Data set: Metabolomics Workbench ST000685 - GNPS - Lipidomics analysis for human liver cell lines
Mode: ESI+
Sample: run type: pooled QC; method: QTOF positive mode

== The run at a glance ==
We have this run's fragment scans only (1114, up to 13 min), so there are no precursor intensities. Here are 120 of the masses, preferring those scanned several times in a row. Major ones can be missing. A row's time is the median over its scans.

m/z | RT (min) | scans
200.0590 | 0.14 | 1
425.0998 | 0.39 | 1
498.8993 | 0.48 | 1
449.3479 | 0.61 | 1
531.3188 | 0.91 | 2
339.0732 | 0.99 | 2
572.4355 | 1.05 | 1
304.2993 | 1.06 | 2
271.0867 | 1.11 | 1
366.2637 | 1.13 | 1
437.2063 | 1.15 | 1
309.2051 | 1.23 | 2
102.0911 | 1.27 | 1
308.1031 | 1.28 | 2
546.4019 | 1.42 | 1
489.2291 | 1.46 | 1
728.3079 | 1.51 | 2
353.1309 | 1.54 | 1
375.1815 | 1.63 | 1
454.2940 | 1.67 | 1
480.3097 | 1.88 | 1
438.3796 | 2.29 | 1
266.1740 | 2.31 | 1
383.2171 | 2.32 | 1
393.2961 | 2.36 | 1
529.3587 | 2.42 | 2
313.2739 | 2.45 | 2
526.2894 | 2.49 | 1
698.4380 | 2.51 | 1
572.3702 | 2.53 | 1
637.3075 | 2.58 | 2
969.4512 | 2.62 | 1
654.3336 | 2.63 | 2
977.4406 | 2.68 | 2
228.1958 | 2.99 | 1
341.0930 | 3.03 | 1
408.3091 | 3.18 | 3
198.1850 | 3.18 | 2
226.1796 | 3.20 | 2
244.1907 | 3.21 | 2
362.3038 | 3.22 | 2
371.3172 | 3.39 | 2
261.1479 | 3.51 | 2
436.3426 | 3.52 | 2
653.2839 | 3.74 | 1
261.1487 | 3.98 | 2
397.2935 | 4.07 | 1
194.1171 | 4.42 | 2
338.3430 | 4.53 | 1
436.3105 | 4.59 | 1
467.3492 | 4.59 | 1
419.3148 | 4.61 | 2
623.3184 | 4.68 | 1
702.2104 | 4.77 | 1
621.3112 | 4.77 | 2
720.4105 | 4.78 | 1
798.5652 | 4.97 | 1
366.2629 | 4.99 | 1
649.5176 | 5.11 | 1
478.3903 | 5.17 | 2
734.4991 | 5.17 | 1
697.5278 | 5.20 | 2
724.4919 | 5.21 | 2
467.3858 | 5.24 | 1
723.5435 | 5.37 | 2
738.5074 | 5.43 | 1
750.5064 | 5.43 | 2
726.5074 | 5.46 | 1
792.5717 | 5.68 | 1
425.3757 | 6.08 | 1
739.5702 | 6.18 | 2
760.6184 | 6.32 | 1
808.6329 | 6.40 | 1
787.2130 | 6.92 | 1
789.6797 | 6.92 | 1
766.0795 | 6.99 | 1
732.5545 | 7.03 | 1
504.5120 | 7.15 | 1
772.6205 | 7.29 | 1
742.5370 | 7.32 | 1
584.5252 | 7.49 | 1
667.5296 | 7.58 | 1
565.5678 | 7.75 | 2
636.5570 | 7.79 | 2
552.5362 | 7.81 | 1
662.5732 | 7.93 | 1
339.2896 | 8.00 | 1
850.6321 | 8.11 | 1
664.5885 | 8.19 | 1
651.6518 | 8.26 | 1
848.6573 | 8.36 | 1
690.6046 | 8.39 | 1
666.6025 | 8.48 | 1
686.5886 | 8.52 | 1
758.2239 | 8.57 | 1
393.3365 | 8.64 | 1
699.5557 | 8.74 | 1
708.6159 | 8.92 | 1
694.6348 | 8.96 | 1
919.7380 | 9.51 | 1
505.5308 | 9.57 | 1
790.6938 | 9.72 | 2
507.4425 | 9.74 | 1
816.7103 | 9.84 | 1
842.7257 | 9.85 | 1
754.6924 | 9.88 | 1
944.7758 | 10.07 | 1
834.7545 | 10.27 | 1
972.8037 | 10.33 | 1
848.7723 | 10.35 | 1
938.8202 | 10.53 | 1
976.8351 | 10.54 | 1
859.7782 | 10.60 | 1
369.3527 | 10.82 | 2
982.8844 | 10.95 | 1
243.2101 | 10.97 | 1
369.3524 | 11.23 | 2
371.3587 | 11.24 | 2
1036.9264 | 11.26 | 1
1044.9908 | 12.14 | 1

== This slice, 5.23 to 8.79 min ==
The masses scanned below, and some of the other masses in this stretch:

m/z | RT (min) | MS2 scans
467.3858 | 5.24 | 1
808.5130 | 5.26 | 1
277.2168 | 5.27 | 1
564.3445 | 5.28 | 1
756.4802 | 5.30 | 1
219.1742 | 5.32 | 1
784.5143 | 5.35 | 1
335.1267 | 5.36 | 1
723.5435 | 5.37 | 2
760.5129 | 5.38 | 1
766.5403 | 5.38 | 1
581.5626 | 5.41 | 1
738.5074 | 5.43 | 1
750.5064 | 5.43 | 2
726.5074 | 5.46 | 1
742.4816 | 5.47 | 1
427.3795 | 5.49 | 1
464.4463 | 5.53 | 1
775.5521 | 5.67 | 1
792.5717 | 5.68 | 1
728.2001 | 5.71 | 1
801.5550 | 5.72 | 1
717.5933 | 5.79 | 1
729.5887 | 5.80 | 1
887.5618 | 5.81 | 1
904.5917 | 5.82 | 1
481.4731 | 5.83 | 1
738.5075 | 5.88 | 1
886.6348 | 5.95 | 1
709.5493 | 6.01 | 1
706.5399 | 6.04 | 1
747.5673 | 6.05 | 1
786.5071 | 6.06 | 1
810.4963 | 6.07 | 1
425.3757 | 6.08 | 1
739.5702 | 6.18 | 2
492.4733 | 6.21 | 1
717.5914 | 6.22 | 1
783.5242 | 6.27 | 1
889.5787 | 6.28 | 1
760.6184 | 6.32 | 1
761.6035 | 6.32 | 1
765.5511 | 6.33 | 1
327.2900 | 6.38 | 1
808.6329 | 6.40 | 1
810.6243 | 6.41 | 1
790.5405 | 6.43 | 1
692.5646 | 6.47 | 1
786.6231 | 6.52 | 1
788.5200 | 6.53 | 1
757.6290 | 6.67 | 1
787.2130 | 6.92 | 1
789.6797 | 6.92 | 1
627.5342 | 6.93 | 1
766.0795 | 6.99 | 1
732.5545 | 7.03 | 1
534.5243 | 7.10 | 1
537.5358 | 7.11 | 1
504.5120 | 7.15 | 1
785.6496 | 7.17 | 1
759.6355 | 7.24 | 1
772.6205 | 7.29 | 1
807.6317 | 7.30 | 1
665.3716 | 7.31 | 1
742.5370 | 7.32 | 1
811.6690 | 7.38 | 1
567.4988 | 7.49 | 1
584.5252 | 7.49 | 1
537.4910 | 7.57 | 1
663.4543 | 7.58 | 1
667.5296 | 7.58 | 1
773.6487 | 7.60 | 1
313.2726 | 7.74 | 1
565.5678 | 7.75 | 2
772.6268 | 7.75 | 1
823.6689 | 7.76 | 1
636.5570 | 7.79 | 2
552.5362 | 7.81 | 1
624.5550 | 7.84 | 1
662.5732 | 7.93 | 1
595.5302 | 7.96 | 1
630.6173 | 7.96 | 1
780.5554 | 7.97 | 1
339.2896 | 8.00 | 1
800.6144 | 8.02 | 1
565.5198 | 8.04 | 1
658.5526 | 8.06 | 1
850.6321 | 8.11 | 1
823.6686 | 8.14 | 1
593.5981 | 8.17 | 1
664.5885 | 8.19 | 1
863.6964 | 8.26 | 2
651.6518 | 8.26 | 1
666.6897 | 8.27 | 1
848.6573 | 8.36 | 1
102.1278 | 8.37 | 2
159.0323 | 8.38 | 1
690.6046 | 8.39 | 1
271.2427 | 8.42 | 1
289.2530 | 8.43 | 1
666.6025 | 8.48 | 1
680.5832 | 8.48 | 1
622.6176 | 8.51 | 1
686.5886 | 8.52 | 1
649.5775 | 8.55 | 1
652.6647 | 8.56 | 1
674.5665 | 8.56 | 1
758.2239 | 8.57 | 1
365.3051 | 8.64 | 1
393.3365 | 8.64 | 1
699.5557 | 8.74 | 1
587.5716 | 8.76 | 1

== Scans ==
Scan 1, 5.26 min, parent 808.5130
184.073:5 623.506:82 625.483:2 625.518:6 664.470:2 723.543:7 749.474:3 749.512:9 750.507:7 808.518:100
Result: phosphatidylserine; PS 38:6; C44H74NO10P; [M+H]+.
Peaks:
625.518 C41H69O4+
749.512 C43H74O8P+ loss of CHNO2
750.507 C42H73NO8P+ loss of C2H2O2
808.518 C44H75NO10P+ (precursor)

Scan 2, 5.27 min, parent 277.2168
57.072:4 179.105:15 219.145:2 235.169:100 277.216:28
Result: C18H29O2+; most likely C18H28O2 as [M+H]+. No structure assigned.
Peaks:
179.105 C11H15O2+ loss of C7H14
235.169 C15H23O2+ loss of C3H6
277.216 C18H29O2+ (precursor)

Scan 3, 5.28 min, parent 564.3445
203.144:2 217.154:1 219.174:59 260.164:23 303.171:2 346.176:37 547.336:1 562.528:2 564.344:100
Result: Tentative formulas, best first: C33H46N3O5+ 0.15.

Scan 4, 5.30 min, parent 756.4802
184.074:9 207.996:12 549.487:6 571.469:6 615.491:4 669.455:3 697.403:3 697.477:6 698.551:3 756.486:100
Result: Precursor loses C3H9N to 697.403.

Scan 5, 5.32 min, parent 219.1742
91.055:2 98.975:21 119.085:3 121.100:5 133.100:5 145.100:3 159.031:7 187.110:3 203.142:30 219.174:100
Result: The ion is C15H23O+.
Peaks:
91.055 C7H7+
119.085 C9H11+
121.100 C9H13+ loss of C6H10O
145.100 C11H13+ loss of C4H10O
203.142 C14H19O+ loss of CH4
219.174 C15H23O+ (precursor)

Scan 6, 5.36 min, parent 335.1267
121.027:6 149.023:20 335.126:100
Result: Tentatively Benzyl butyl phthalate, CCCCOC(=O)c1ccccc1C(=O)OCc1ccccc1 or a related isomer (C19H20O4, [M+Na]+). Another ion of the same compound would help confirm this.
Peaks:
149.023 C8H5O3+
335.126 C19H20NaO4+ (precursor)

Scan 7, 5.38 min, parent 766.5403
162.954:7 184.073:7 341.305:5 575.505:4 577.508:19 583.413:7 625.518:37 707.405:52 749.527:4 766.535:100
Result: The ion is C43H77NO8P+. Class: Glycerophospholipids.
Peaks:
184.073 C5H15NO4P+
341.305 C21H41O3+
583.413 C33H60O6P+
625.518 C41H69O4+
766.535 C43H77NO8P+ (precursor)

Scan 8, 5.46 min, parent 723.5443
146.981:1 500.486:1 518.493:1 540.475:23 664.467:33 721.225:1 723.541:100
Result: Tentatively the lipid SM 34:2;O2 (C39H77N2O6P, [M+Na]+).
Peaks:
664.467 C36H68NNaO6P+ loss of C3H9N
723.541 C39H77N2NaO6P+ (precursor)

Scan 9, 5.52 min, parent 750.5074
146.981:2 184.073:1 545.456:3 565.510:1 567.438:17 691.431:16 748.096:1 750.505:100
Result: C40H74NNaO8P+; most likely C40H74NO8P as [M+Na]+. No structure assigned. Class: Glycerophospholipids.
Peaks:
146.981 C2H5NaO4P+
691.431 C37H65NaO8P+ loss of C3H9N
750.505 C40H74NNaO8P+ (precursor)

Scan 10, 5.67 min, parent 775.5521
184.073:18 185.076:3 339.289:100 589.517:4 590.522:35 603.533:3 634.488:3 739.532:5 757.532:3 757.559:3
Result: Ion formula probably C42H80O10P+.
Peaks:
339.289 C21H39O3+
589.517 C38H69O4+

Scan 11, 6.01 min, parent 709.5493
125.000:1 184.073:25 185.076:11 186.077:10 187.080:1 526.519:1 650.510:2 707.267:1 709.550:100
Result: Tentative formulas, best first: C37H78N2O8P+ 0.31.

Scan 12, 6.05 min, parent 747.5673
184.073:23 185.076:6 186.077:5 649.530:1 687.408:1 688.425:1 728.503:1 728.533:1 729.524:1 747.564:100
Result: Tentative formulas, best first: C40H80N2O8P+ 0.12.

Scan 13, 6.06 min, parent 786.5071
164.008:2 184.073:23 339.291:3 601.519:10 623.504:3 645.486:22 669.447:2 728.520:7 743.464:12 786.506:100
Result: Ion formula probably C43H74NNaO8P+. Class: Glycerophospholipids. A better scan would help confirm this.
Peaks:
164.008 C2H8NNaO4P+
623.504 C41H67O4+
743.464 C41H69NaO8P+ loss of C2H5N
786.506 C43H74NNaO8P+ (precursor)

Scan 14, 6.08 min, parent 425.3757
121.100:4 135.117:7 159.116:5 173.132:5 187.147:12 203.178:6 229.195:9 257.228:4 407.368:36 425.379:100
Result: Ion formula probably C30H49O+. A better scan would help confirm this.
Peaks:
121.100 C9H13+
135.117 C10H15+
159.116 C12H15+
173.132 C13H17+
187.147 C14H19+
203.178 C15H23+
229.195 C17H25+
257.228 C19H29+
407.368 C30H47+ loss of H2O
425.379 C30H49O+ (precursor)

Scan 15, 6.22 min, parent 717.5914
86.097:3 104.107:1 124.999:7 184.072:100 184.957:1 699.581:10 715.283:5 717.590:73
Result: Lipid: SM 35:1;O2 (C40H81N2O6P, [M+H]+).
Peaks:
124.999 C2H6O4P+
184.072 C5H15NO4P+
699.581 C40H80N2O5P+ loss of H2O
717.590 C40H82N2O6P+ (precursor)

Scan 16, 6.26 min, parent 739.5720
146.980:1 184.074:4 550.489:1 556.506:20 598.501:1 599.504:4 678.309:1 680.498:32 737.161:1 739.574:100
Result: Comes out with scan 15, and the two masses fit one molecule, C40H81N2O6P, as [M+H]+ there and [M+Na]+ here. That would make the ion C40H81N2NaO6P+.
Peaks:
680.498 C37H72NNaO6P+ loss of C3H9N
739.574 C40H81N2NaO6P+ (precursor)

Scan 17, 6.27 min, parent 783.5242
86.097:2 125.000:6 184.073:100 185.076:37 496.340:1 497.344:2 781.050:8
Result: Probably PC 34:6;O, C42H72NO9P, as [M+NH4]+.
Peaks:
125.000 C2H6O4P+
184.073 C5H15NO4P+

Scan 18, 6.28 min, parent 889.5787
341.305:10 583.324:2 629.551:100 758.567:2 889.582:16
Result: C47H86O13P+; most likely C47H85O13P as [M+H]+. No structure assigned. Class: Glycerophospholipids.
Peaks:
341.305 C21H41O3+
629.551 C41H73O4+
889.582 C47H86O13P+ (precursor)

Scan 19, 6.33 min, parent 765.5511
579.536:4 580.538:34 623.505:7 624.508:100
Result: Ion formula probably C40H79NO10P+. The selected precursor is its M+1 isotope peak.

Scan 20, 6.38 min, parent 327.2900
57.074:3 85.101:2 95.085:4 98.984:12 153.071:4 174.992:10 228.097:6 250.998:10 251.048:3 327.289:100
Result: By mass alone: 95.085 C7H11+, 85.101 C6H13+.

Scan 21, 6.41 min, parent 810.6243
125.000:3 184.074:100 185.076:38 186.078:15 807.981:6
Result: Ion formula probably C47H87NO7P+. The selected precursor is its M+2 isotope peak.

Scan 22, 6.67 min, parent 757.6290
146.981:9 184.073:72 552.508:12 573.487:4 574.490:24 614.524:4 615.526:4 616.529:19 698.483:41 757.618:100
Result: Probably SM 38:2;O2, C43H85N2O6P, as [M+H]+.
Peaks:
184.073 C5H15NO4P+
614.524 C36H73NO4P+
757.618 C43H86N2O6P+ (precursor)

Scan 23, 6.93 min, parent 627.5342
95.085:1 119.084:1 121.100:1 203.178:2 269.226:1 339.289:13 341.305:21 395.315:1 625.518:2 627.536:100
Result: Ion formula probably C41H71O4+.
Peaks:
95.085 C7H11+
119.084 C9H11+
203.178 C15H23+
269.226 C20H29+
339.289 C21H39O3+
341.305 C21H41O3+
395.315 C24H43O4+
627.536 C41H71O4+ (precursor)

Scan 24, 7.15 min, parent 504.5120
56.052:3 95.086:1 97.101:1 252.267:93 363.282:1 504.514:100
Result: Tentative formulas, best first: C34H66NO+ 0.43.

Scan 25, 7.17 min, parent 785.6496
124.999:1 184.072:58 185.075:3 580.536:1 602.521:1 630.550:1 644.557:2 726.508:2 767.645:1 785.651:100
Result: Probably SM 40:2;O2, C45H89N2O6P, as [M+H]+.
Peaks:
184.072 C5H15NO4P+
785.651 C45H90N2O6P+ (precursor)

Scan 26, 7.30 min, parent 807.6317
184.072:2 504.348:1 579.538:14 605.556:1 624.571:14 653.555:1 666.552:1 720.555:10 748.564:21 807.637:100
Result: Probably SM 40:2;O2, C45H89N2O6P, as [M+Na]+.
Peaks:
748.564 C42H80NNaO6P+ loss of C3H9N
807.637 C45H89N2NaO6P+ (precursor)

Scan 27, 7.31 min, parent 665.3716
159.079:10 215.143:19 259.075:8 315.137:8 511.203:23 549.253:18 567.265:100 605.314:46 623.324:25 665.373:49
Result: Tentative formulas, best first: C36H59O7P2+ 0.19. Precursor loses C3H6 to 623.324.

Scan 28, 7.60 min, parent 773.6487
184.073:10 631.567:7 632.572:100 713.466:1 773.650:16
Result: Probably SM 39:1;O2, C44H89N2O6P, as [M+H]+. A better scan would help confirm this.
Peaks:
184.073 C5H15NO4P+
632.572 C37H79NO4P+
773.650 C44H90N2O6P+ (precursor)

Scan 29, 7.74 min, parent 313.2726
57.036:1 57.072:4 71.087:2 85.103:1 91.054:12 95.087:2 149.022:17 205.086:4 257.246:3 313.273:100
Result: By mass alone: 91.054 C7H7+.

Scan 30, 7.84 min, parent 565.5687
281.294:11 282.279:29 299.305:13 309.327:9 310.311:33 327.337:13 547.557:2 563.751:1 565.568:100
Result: Tentatively N-[2-(hexadecanoylamino)ethyl]octadecanamide, CCCCCCCCCCCCCCCCCC(=O)NCCNC(=O)CCCCCCCCCCCCCCC or a related isomer (C36H72N2O2, [M+H]+). Class: Fatty Acyls.
Peaks:
281.294 C18H37N2+
282.279 C18H36NO+
299.305 C18H39N2O+
309.327 C20H41N2+
310.311 C20H40NO+
327.337 C20H43N2O+
547.557 C36H71N2O+ loss of H2O
565.568 C36H73N2O2+ (precursor)

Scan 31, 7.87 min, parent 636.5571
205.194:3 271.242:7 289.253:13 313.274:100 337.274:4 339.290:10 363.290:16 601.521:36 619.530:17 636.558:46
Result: Lipid: DG 16:0_20:3 (C39H70O5, [M+NH4]+).
Peaks:
271.242 C20H31+
289.253 C20H33O+
313.274 C19H37O3+
339.290 C21H39O3+
363.290 C23H39O3+
601.521 C39H69O4+ loss of H2O + NH3
619.530 C39H71O5+ loss of NH3
636.558 C39H74NO5+ (precursor)

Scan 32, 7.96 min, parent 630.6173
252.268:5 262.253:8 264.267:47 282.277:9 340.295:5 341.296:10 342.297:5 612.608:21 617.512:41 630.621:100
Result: ceramide; Cer 18:1;O2/24:1; C42H81NO3; [M+H-H2O]+. Double-bond positions are not determined.
Peaks:
252.268 C17H34N+
262.253 C18H32N+
264.267 C18H34N+
282.277 C18H36NO+
612.608 C42H78NO+ loss of H2O
630.621 C42H80NO2+ (precursor)

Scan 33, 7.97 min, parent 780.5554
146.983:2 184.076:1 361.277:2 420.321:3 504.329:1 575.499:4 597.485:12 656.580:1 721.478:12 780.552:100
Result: Ion formula probably C44H79NO8P+. A better scan would help confirm this.
Peaks:
184.076 C12H10NO+
361.277 C26H35N+•
420.321 C22H47NO4P+
575.499 C37H67O4+
721.478 C41H70O8P+ loss of C3H9N
780.552 C44H79NO8P+ (precursor)

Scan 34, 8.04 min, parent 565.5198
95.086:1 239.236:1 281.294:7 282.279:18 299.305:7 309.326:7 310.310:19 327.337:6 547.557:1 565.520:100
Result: Ion formula probably C36H69O4+. The call may need more than this one scan.

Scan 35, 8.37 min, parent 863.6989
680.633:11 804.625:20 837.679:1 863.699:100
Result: C49H97N2NaO6P+; most likely C49H97N2O6P as [M+Na]+. No structure assigned. Class: Sphingolipids.
Peaks:
804.625 C46H88NNaO6P+ loss of C3H9N
863.699 C49H97N2NaO6P+ (precursor)

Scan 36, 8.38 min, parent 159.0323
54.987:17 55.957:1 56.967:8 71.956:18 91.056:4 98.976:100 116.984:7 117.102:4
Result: Reads as inorganic or metal-containing ion.

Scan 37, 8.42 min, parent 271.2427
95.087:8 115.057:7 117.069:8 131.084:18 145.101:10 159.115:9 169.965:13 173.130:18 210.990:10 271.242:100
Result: The ion is C20H31+. Another ion of the same compound would help confirm this.

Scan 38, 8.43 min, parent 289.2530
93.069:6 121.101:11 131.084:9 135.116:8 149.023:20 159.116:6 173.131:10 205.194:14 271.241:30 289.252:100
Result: Tentatively the lipid FA 20:3 (C20H34O2, [M+H-H2O]+).
Peaks:
121.101 C9H13+
135.116 C10H15+
173.131 C13H17+
205.194 C15H25+ loss of C5H8O
271.241 C20H31+ loss of H2O
289.252 C20H33O+ (precursor)

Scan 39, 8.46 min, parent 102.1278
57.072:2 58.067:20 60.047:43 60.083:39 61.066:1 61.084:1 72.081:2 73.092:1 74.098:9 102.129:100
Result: Ion formula probably C6H16N+.

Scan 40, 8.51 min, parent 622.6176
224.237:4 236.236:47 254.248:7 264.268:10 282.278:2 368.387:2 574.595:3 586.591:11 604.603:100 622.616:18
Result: Probably Cer 40:1;O2, C40H79NO3, as [M+H]+.
Peaks:
236.236 C16H30N+
254.248 C16H32NO+
264.268 C18H34N+
586.591 C40H76NO+ loss of 2 H2O
604.603 C40H78NO2+ loss of H2O
622.616 C40H80NO3+ (precursor)

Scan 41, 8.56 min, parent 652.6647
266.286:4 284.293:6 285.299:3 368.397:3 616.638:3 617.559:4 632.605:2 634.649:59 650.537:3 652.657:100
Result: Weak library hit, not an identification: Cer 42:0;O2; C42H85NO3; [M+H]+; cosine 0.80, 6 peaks. Tentative formulas, best first: C42H86NO3+ 0.33.

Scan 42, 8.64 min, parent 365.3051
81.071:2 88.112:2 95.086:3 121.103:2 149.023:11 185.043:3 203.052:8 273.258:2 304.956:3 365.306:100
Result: Ion formula probably C23H41O3+.

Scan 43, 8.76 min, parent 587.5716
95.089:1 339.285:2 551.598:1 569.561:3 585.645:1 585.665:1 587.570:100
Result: Reads as inorganic or metal-containing ion.

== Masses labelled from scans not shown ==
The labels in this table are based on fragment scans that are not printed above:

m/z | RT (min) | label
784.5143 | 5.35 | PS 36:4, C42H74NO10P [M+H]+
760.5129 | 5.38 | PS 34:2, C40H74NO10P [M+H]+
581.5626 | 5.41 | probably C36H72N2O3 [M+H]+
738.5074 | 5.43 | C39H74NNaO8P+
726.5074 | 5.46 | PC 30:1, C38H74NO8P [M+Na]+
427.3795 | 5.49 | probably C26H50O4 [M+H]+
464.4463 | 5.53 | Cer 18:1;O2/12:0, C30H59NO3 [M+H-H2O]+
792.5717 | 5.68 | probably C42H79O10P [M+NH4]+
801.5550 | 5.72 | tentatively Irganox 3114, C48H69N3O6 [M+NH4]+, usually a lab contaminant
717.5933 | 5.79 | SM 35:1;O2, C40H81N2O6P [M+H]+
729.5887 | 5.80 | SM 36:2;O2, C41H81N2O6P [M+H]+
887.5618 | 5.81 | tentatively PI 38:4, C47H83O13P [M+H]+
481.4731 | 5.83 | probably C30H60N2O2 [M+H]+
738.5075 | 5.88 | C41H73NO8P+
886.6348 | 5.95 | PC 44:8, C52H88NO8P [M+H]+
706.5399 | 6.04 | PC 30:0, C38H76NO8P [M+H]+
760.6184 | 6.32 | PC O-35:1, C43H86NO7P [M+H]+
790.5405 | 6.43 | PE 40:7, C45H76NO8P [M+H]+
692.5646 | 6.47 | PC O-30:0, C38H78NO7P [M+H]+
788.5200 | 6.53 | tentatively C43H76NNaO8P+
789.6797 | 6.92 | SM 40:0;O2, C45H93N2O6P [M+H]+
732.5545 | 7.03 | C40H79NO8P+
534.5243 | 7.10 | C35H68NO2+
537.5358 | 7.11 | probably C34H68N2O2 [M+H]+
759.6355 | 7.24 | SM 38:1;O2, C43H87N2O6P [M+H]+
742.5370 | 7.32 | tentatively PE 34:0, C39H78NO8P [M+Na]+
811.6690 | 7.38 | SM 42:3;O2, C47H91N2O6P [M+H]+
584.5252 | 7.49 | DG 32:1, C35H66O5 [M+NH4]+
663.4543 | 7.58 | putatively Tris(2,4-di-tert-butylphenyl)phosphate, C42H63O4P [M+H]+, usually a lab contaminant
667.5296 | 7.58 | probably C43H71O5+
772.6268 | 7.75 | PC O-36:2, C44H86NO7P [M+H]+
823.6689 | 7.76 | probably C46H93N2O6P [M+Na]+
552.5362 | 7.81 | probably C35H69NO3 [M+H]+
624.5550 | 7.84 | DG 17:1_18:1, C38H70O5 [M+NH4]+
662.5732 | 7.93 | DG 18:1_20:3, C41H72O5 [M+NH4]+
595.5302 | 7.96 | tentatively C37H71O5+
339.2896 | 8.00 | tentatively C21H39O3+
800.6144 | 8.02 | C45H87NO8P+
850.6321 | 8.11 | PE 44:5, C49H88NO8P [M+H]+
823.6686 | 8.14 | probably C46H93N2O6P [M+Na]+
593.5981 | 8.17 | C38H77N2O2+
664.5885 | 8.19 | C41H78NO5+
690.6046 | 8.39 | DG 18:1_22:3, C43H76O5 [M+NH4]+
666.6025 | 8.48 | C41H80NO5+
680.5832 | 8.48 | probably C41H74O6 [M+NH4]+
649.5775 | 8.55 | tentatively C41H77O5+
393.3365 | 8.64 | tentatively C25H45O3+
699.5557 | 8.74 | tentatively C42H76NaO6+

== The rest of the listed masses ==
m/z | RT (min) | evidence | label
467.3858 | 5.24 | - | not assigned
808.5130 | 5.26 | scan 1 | PS 38:6, C44H74NO10P [M+H]+
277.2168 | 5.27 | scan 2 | probably C18H28O2 [M+H]+
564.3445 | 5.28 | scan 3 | not assigned
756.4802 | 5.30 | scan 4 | not assigned
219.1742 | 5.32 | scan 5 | C15H23O+
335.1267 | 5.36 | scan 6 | tentatively Benzyl butyl phthalate or an isomer, C19H20O4 [M+Na]+, usually a lab contaminant
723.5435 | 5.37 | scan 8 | tentatively SM 34:2;O2, C39H77N2O6P [M+Na]+
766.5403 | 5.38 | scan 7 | C43H77NO8P+
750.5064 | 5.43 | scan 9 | probably C40H74NO8P [M+Na]+
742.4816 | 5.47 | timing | probably [M+K]+ of the molecule that gives 726.5074 (PC 30:1)
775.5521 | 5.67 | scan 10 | tentatively C42H80O10P+
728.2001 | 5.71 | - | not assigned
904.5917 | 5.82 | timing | probably [M+NH4]+ of the molecule that gives 887.5618 (tentatively PI 38:4)
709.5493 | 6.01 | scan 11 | not assigned
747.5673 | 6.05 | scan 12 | not assigned
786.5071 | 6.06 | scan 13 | tentatively C43H74NNaO8P+
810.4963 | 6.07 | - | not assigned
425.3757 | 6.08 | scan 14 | tentatively C30H49O+
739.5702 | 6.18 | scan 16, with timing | probably [M+Na]+ of the molecule that gives 717.5914 (SM 35:1;O2)
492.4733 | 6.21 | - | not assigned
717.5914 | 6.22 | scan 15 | SM 35:1;O2, C40H81N2O6P [M+H]+
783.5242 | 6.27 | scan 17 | likely PC 34:6;O, C42H72NO9P [M+NH4]+
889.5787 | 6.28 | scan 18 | probably C47H85O13P [M+H]+
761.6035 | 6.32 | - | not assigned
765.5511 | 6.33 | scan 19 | perhaps an isotope peak of C40H79NO10P+
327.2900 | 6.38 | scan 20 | not assigned
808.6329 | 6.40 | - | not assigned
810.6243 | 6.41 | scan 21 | perhaps an isotope peak of C47H87NO7P+
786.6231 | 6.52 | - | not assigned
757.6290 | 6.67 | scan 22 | likely SM 38:2;O2, C43H85N2O6P [M+H]+
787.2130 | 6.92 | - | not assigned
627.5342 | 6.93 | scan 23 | tentatively C41H71O4+
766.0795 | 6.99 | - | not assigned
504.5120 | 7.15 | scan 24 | not assigned
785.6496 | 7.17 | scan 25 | likely SM 40:2;O2, C45H89N2O6P [M+H]+
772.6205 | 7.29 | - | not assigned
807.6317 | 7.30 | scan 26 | likely SM 40:2;O2, C45H89N2O6P [M+Na]+
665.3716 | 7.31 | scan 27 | not assigned
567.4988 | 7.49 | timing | probably [M+H]+ of the molecule that gives 584.5252 (DG 32:1)
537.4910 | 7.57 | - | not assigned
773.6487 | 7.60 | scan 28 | likely SM 39:1;O2, C44H89N2O6P [M+H]+
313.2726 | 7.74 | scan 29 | not assigned
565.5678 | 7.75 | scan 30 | tentatively N-[2-(hexadecanoylamino)ethyl]octadecanamide or an isomer, C36H72N2O2 [M+H]+, usually a lab contaminant
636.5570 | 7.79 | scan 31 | DG 16:0_20:3, C39H70O5 [M+NH4]+
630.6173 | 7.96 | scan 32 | Cer 18:1;O2/24:1, C42H81NO3 [M+H-H2O]+
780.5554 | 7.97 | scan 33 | tentatively C44H79NO8P+
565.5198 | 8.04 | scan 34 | tentatively C36H69O4+
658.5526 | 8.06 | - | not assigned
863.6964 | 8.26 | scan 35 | probably C49H97N2O6P [M+Na]+
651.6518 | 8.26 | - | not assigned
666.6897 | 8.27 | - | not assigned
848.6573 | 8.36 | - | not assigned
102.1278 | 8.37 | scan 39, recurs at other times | tentatively C6H16N+ (perhaps background, or a peak's tail)
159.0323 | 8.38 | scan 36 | probably an inorganic or metal-containing ion
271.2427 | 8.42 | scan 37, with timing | probably [M+H-2H2O]+ of the molecule that gives 289.2530 (tentatively FA 20:3)
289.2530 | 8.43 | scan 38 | tentatively FA 20:3, C20H34O2 [M+H-H2O]+
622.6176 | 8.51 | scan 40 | likely Cer 40:1;O2, C40H79NO3 [M+H]+
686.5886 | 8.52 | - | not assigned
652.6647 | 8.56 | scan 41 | not assigned
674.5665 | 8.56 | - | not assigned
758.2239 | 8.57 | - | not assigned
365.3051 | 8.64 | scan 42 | tentatively C23H41O3+
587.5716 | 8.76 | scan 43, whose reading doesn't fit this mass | not assigned

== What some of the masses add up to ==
- At 5.46 min, 2 masses probably come from one molecule, PC 30:1 (C38H74NO8P): 726.5074 [M+Na]+ and 742.4816 [M+K]+.
- At 5.81 min, 2 masses probably come from one molecule, tentatively PI 38:4 (C47H83O13P): 887.5618 [M+H]+ and 904.5917 [M+NH4]+.
- At 6.22 min, 2 masses probably come from one molecule, SM 35:1;O2 (C40H81N2O6P): 717.5914 [M+H]+ and 739.5702 [M+Na]+.
- At 7.49 min, 2 masses probably come from one molecule, DG 32:1 (C35H66O5): 584.5252 [M+NH4]+ and 567.4988 [M+H]+.
- At 8.43 min, 2 masses probably come from one molecule, tentatively FA 20:3 (C20H34O2): 289.2530 [M+H-H2O]+ and 271.2427 [M+H-2H2O]+.